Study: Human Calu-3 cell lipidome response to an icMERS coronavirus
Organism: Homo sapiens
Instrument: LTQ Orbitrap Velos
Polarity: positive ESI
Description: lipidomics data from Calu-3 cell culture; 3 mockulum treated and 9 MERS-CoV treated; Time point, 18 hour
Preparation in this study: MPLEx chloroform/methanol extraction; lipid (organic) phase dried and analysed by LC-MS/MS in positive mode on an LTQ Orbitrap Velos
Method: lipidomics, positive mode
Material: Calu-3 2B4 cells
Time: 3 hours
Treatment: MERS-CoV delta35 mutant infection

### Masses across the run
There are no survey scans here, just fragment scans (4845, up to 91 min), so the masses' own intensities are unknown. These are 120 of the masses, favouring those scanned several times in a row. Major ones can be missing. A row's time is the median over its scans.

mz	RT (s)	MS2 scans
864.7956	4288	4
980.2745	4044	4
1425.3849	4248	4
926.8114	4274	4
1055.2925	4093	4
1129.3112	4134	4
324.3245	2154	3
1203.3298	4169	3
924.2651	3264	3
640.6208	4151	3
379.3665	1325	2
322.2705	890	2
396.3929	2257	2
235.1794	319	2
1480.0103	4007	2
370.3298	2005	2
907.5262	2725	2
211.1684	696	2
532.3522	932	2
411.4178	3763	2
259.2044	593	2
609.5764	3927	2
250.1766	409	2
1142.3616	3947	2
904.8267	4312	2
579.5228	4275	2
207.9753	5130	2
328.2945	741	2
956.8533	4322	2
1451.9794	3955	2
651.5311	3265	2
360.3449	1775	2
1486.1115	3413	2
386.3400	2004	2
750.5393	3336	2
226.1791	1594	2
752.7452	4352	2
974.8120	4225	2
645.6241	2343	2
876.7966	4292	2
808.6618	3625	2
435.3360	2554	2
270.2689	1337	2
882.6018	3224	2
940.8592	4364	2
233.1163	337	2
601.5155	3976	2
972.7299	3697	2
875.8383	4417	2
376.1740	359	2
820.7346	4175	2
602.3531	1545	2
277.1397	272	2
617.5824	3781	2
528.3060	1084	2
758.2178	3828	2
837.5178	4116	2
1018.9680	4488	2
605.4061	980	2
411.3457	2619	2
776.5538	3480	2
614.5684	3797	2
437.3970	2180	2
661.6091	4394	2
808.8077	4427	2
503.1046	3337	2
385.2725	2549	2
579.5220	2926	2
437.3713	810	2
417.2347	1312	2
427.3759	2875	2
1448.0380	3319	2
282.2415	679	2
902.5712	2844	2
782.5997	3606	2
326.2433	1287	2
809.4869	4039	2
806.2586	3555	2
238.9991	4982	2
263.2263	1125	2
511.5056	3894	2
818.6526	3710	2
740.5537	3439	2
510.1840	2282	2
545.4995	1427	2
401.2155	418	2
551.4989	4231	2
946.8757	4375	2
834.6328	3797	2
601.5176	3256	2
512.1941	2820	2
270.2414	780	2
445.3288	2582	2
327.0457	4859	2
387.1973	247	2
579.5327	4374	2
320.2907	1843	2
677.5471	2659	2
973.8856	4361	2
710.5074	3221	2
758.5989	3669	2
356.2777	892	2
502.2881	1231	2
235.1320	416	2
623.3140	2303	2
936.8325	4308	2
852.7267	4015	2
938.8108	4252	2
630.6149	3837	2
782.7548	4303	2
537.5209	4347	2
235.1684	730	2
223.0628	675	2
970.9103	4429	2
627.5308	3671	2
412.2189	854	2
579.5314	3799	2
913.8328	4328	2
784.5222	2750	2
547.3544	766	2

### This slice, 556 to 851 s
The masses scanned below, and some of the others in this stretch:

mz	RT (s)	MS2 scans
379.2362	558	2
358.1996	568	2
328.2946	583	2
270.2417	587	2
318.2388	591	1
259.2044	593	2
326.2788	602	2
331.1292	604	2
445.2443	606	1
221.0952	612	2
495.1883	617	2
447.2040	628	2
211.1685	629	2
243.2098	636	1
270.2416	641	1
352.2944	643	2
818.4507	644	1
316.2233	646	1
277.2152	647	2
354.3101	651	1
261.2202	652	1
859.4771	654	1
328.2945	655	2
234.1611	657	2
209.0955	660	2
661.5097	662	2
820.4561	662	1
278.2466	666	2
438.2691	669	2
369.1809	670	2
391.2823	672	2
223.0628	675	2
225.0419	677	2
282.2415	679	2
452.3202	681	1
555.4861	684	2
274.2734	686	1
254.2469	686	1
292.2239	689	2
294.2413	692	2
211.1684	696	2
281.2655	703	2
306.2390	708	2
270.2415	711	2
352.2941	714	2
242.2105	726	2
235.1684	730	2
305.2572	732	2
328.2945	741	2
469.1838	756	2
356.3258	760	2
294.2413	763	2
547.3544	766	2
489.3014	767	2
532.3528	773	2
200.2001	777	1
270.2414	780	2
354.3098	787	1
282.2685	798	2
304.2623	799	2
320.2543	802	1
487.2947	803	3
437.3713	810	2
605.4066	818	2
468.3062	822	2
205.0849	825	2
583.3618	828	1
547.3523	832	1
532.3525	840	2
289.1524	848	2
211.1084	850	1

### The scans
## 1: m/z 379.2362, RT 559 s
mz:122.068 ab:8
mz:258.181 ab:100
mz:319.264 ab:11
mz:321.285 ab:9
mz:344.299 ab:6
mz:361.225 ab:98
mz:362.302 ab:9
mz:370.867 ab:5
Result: The ion is C24H31N2O2+. This scan alone may not settle the call.

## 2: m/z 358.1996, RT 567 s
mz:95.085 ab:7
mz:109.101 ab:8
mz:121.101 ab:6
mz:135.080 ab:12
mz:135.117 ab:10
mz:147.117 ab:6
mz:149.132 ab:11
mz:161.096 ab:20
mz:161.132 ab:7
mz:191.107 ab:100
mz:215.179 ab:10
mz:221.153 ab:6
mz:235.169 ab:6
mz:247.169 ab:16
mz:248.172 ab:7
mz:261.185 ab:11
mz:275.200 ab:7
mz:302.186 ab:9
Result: The ion is C21H28NO4+. This scan alone may not settle the call. (p = 0.95).
Peaks: 275.200 C18H27O2+ (loss of C3HNO2) | 261.185 C17H25O2+ (loss of C4H3NO2) | 247.169 C16H23O2+ | 235.169 C15H23O2+ | 221.153 C14H21O2+ | 215.179 C16H23+ | 191.107 C12H15O2+ | 161.132 C12H17+ | 161.096 C11H13O+ | 149.132 C11H17+ | 147.117 C11H15+ | 135.117 C10H15+ | 135.080 C9H11O+ | 121.101 C9H13+ | 109.101 C8H13+ | 95.085 C7H11+

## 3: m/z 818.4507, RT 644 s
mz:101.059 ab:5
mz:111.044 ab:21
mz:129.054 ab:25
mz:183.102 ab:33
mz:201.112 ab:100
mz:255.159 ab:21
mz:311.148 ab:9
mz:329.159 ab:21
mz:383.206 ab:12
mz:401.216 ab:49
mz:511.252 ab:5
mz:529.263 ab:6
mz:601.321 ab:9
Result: [M+NH4]+ of C40H64O16; best candidate, uncertain: O=C1CCCCC(=O)OCCCCOC(=O)CCCCC(=O)OCCCCOC(=O)CCCCC(=O)OCCCCOC(=O)CCCCC(=O)OCCCCO1. (p = 0.61).
Peaks: 601.321 C30H49O12+ | 529.263 C26H41O11+ | 511.252 C26H39O10+ | 401.216 C20H33O8+ | 383.206 C20H31O7+ | 329.159 C16H25O7+ | 311.148 C16H23O6+ | 255.159 C14H23O4+ | 201.112 C10H17O4+ | 183.102 C10H15O3+ | 129.054 C6H9O3+ | 111.044 C6H7O2+ | 101.059 C5H9O2+
Possible structures for C40H64O16 [M+NH4]+ (probability): O=C1CCCCC(=O)OCCCCOC(=O)CCCCC(=O)OCCCCOC(=O)CCCCC(=O)OCCCCOC(=O)CCCCC(=O)OCCCCO1: 61% | not listed: 39%

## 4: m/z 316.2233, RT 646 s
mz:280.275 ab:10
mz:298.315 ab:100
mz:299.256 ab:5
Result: Tentative composition C18H31NNaO2+. Another ion of the same compound would help confirm this. Much of the strong signal is not assigned to this ion.

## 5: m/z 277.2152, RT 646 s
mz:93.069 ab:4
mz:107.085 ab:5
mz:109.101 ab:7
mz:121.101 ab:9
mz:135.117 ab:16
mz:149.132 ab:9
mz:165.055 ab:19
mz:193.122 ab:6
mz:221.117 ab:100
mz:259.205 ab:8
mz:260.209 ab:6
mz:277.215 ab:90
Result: Tentative composition C18H29O2+.

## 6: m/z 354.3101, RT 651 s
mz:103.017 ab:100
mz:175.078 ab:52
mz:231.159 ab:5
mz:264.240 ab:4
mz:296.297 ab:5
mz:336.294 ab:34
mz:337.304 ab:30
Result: Likely siloxane background ion. This scan alone may not settle the call. (p = 0.93)

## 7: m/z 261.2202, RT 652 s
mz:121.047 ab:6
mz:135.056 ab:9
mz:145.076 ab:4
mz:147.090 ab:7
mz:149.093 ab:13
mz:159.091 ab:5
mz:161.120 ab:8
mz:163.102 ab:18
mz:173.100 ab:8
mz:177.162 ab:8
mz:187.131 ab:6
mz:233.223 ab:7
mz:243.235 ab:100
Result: Tentative composition C18H29O+. This scan alone may not settle the call. Much of the strong signal is not assigned to this ion.

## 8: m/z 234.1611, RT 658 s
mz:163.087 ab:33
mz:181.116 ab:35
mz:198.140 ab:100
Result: Tentative composition C12H25ClNO+. This scan alone may not settle the call.

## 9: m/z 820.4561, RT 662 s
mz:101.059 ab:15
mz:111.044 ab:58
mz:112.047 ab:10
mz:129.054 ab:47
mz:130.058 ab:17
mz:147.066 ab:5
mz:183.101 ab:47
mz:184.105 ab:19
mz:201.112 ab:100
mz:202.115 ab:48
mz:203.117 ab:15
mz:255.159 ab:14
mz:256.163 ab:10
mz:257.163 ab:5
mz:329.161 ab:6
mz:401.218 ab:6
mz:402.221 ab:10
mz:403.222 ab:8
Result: Tentative composition C40H68NO16+. What was isolated is the M+2 isotope of that ion. (p = 0.59)

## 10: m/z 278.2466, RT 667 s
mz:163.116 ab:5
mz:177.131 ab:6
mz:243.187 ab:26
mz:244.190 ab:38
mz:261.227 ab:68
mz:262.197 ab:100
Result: The ion is C18H32NO+. This scan alone may not settle the call. Much of the strong signal is not assigned to this ion.

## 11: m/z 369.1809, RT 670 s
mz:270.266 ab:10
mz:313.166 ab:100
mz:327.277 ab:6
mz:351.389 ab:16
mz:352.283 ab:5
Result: Tentative composition C21H25N2O4+. This scan alone may not settle the call. (p = 0.64).
Peaks: 313.166 C19H23NO3+•

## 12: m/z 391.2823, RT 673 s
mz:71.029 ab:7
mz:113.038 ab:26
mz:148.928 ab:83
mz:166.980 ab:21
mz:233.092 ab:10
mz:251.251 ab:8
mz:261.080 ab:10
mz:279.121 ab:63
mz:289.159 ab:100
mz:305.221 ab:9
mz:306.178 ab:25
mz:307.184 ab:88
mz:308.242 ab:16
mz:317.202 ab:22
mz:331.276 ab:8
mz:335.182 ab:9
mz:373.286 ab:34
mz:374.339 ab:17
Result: Tentative composition C24H39O4+. Much of the strong signal is not assigned to this ion.

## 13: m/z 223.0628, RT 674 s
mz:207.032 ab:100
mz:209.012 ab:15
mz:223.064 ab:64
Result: Likely siloxane background ion. (p = 0.95)

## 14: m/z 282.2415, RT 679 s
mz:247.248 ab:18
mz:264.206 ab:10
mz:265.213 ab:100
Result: Tentative composition C17H32NO2+.

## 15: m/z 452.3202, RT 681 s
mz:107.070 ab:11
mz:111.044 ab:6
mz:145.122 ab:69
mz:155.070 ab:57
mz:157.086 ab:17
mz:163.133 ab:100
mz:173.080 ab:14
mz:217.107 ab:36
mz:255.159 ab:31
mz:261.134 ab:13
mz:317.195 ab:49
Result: [M+NH4]+ of C22H42O8, probably Bis[2-(2-butoxyethoxy)ethyl] hexandioate, CCCCOCCOCCOC(=O)CCCCC(=O)OCCOCCOCCCC. (p = 0.72).
Peaks: 217.107 C10H17O5+ | 173.080 C8H13O4+ | 163.133 C8H19O3+ | 157.086 C8H13O3+ | 155.070 C8H11O3+ | 145.122 C8H17O2+ | 111.044 C6H7O2+ | 107.070 C4H11O3+
Possible structures for C22H42O8 [M+NH4]+ (probability): Bis[2-(2-butoxyethoxy)ethyl] hexandioate, CCCCOCCOCCOC(=O)CCCCC(=O)OCCOCCOCCCC: 72% | bis[2-[2-(2-methylpropoxy)ethoxy]ethyl] hexanedioate, CC(C)COCCOCCOC(=O)CCCCC(=O)OCCOCCOCC(C)C: 7% | bis[2-(2-butoxyethoxy)ethyl] 3-methylpentanedioate, CCCCOCCOCCOC(=O)CC(C)CC(=O)OCCOCCOCCCC: 3% | not listed: 18%

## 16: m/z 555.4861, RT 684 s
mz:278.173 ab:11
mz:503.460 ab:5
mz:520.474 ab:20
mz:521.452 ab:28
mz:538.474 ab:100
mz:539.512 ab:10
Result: C36H63N2O2+; most likely C36H62N2O2 as [M+H]+. No structure assigned. Much of the strong signal is not assigned to this ion.

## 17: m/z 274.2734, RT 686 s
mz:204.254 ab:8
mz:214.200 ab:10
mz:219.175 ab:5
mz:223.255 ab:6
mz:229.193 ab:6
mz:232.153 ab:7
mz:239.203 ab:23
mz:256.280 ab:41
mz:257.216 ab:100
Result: Tentative composition C16H36NO2+. This scan alone may not settle the call. Much of the strong signal is not assigned to this ion.

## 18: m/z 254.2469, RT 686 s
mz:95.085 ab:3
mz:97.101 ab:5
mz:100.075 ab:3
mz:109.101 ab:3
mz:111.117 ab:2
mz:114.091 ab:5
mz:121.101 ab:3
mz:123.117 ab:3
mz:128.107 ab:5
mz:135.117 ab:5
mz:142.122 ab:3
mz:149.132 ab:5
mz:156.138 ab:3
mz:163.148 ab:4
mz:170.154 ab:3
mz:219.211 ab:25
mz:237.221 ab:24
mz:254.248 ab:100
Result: Tentatively the lipid FA 16:1 amide (C16H31NO, [M+H]+). (p = 0.59).
Peaks: 254.248 precursor | 237.221 C16H29O+ (loss of NH3) | 219.211 C16H27+ (loss of H2O + NH3) | 170.154 C10H20NO+ (loss of C6H12) | 156.138 C9H18NO+ (loss of C7H14) | 142.122 C8H16NO+ | 135.117 C10H15+ | 128.107 C7H14NO+ | 123.117 C9H15+ | 121.101 C9H13+ | 114.091 C6H12NO+ | 111.117 C8H15+ | 109.101 C8H13+ | 100.075 C5H10NO+ | 97.101 C7H13+ | 95.085 C7H11+

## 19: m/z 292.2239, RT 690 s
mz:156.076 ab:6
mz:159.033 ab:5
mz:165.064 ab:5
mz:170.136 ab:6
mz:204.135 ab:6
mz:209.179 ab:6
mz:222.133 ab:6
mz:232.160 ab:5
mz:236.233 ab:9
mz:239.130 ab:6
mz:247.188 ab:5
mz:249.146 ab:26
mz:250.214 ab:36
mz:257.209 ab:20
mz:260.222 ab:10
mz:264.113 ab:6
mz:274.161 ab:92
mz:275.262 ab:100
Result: Tentative composition C16H31NNaO2+. Another ion of the same compound would help confirm this. Much of the strong signal is not assigned to this ion.

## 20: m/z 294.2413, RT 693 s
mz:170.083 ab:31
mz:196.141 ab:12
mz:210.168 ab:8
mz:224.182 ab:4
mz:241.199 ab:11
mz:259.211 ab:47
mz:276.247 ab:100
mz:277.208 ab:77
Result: The ion is C18H32NO2+. This scan alone may not settle the call. Much of the strong signal is not assigned to this ion.

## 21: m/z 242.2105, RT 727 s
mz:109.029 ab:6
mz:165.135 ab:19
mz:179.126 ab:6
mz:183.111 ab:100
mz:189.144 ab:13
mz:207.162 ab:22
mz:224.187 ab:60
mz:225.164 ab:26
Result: The ion is C14H28NO2+. This scan alone may not settle the call. Much of the strong signal is not assigned to this ion.

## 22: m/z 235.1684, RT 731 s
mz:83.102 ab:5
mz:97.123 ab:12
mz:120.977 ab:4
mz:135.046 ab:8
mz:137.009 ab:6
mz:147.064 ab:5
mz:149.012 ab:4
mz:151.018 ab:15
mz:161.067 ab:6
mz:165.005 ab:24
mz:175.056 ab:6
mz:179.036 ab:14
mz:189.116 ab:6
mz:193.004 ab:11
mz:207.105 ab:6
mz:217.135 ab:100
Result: The ion is C15H23O2+. This scan alone may not settle the call. Much of the strong signal is not assigned to this ion.

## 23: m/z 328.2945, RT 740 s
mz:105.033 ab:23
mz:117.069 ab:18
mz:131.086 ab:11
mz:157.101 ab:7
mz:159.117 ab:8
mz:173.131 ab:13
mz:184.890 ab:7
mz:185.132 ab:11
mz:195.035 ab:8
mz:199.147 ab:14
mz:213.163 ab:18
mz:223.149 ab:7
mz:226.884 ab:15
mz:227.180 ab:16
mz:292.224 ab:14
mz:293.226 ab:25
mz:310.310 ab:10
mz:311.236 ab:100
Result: Tentative composition C18H38N3O2+. This scan alone may not settle the call.

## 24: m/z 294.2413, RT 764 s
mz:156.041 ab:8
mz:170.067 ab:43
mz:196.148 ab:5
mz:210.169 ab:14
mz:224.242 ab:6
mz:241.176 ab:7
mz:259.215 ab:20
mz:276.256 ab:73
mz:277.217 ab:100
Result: The ion is C18H32NO2+. This scan alone may not settle the call. Much of the strong signal is not assigned to this ion.

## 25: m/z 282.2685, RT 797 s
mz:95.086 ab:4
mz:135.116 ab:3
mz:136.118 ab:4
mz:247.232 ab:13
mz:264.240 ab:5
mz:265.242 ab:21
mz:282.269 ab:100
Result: Neutral losses: H2O + NH3 to 247.232. No confident formula. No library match.

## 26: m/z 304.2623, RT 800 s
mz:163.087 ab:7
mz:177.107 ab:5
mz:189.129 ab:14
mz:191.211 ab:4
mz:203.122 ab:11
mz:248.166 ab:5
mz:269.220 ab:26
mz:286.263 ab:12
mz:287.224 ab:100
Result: Tentative composition C20H34NO+.

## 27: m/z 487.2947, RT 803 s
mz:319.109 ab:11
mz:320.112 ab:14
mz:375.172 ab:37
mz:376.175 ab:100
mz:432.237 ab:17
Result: Tentative composition C29H44O4P+. Much of the strong signal is not assigned to this ion.

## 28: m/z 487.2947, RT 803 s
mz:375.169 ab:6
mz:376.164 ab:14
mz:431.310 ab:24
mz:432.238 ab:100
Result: The ion is C29H44O4P+. This scan alone may not settle the call.

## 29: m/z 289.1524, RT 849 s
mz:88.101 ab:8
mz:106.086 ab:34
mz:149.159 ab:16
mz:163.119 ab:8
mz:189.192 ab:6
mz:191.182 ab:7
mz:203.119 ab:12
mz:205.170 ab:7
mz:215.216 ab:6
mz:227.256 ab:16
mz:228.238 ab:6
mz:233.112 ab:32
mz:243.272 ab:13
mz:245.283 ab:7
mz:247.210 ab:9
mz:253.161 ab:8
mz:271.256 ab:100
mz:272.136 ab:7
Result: The ion is C12H27NaO4P+. Another ion of the same compound would help confirm this. Much of the strong signal is not assigned to this ion.

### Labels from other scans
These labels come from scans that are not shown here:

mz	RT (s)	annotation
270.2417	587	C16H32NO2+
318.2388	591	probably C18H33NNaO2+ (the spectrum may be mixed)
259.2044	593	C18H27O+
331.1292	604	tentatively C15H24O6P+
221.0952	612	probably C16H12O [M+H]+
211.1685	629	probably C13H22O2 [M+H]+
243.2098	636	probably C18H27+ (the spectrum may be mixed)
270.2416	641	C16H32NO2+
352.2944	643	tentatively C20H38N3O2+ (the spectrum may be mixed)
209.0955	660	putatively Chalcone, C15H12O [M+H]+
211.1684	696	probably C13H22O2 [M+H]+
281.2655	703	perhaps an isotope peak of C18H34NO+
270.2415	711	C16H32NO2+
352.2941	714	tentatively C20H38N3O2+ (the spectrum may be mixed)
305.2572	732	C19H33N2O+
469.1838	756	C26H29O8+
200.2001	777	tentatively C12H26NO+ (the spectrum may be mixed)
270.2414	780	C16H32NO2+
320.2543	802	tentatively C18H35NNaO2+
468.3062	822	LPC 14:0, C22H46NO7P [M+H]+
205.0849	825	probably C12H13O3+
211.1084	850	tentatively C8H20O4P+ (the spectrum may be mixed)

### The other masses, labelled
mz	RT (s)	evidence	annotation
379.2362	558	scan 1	probably C24H31N2O2+
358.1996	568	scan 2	probably C21H28NO4+
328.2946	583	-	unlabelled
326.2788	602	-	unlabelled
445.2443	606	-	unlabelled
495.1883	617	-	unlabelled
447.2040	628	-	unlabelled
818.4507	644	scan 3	tentatively O=C1CCCCC(=O)OCCCCOC(=O)CCCCC(=O)OCCCCOC(=O)CCCCC(=O)OCCCCOC(=O)CCCCC(=O)OCCCCO1, C40H64O16 [M+NH4]+, usually a lab contaminant
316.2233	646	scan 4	tentatively C18H31NNaO2+ (the spectrum may be mixed)
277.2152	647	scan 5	tentatively C18H29O2+
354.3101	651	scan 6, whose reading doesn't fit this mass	unlabelled
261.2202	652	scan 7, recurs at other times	tentatively C18H29O+ (the spectrum may be mixed) (perhaps background, or a peak's tail)
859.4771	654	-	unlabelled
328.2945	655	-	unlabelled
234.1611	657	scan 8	tentatively C12H25ClNO+
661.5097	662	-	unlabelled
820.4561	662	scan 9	perhaps an isotope peak of C40H68NO16+
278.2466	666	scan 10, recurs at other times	probably C18H32NO+ (the spectrum may be mixed) (perhaps background, or a peak's tail)
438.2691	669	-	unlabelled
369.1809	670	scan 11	tentatively C21H25N2O4+
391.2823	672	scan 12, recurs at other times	tentatively C24H39O4+ (the spectrum may be mixed) (perhaps background, or a peak's tail)
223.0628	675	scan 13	probably a siloxane background ion
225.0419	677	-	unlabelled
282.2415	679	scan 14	tentatively C17H32NO2+
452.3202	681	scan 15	likely Bis[2-(2-butoxyethoxy)ethyl] hexandioate, C22H42O8 [M+NH4]+, usually a lab contaminant
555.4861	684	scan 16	probably C36H62N2O2 [M+H]+ (the spectrum may be mixed)
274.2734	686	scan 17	tentatively C16H36NO2+ (the spectrum may be mixed)
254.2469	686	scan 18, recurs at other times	tentatively FA 16:1 amide, C16H31NO [M+H]+ (perhaps background, or a peak's tail)
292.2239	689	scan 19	tentatively C16H31NNaO2+ (the spectrum may be mixed)
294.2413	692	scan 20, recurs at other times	probably C18H32NO2+ (the spectrum may be mixed) (perhaps background, or a peak's tail)
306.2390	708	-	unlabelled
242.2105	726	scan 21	probably C14H28NO2+ (the spectrum may be mixed)
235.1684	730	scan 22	probably C15H23O2+ (the spectrum may be mixed)
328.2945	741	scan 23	tentatively C18H38N3O2+
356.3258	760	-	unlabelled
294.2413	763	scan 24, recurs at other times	probably C18H32NO2+ (the spectrum may be mixed) (perhaps background, or a peak's tail)
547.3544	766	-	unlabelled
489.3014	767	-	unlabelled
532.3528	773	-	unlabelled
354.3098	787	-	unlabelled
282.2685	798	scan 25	unlabelled
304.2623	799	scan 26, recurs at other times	tentatively C20H34NO+ (perhaps background, or a peak's tail)
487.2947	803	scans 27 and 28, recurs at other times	tentatively C29H44O4P+ (the spectrum may be mixed) (perhaps background, or a peak's tail)
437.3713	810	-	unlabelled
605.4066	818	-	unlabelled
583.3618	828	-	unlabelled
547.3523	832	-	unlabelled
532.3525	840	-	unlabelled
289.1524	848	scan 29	probably C12H27NaO4P+ (the spectrum may be mixed)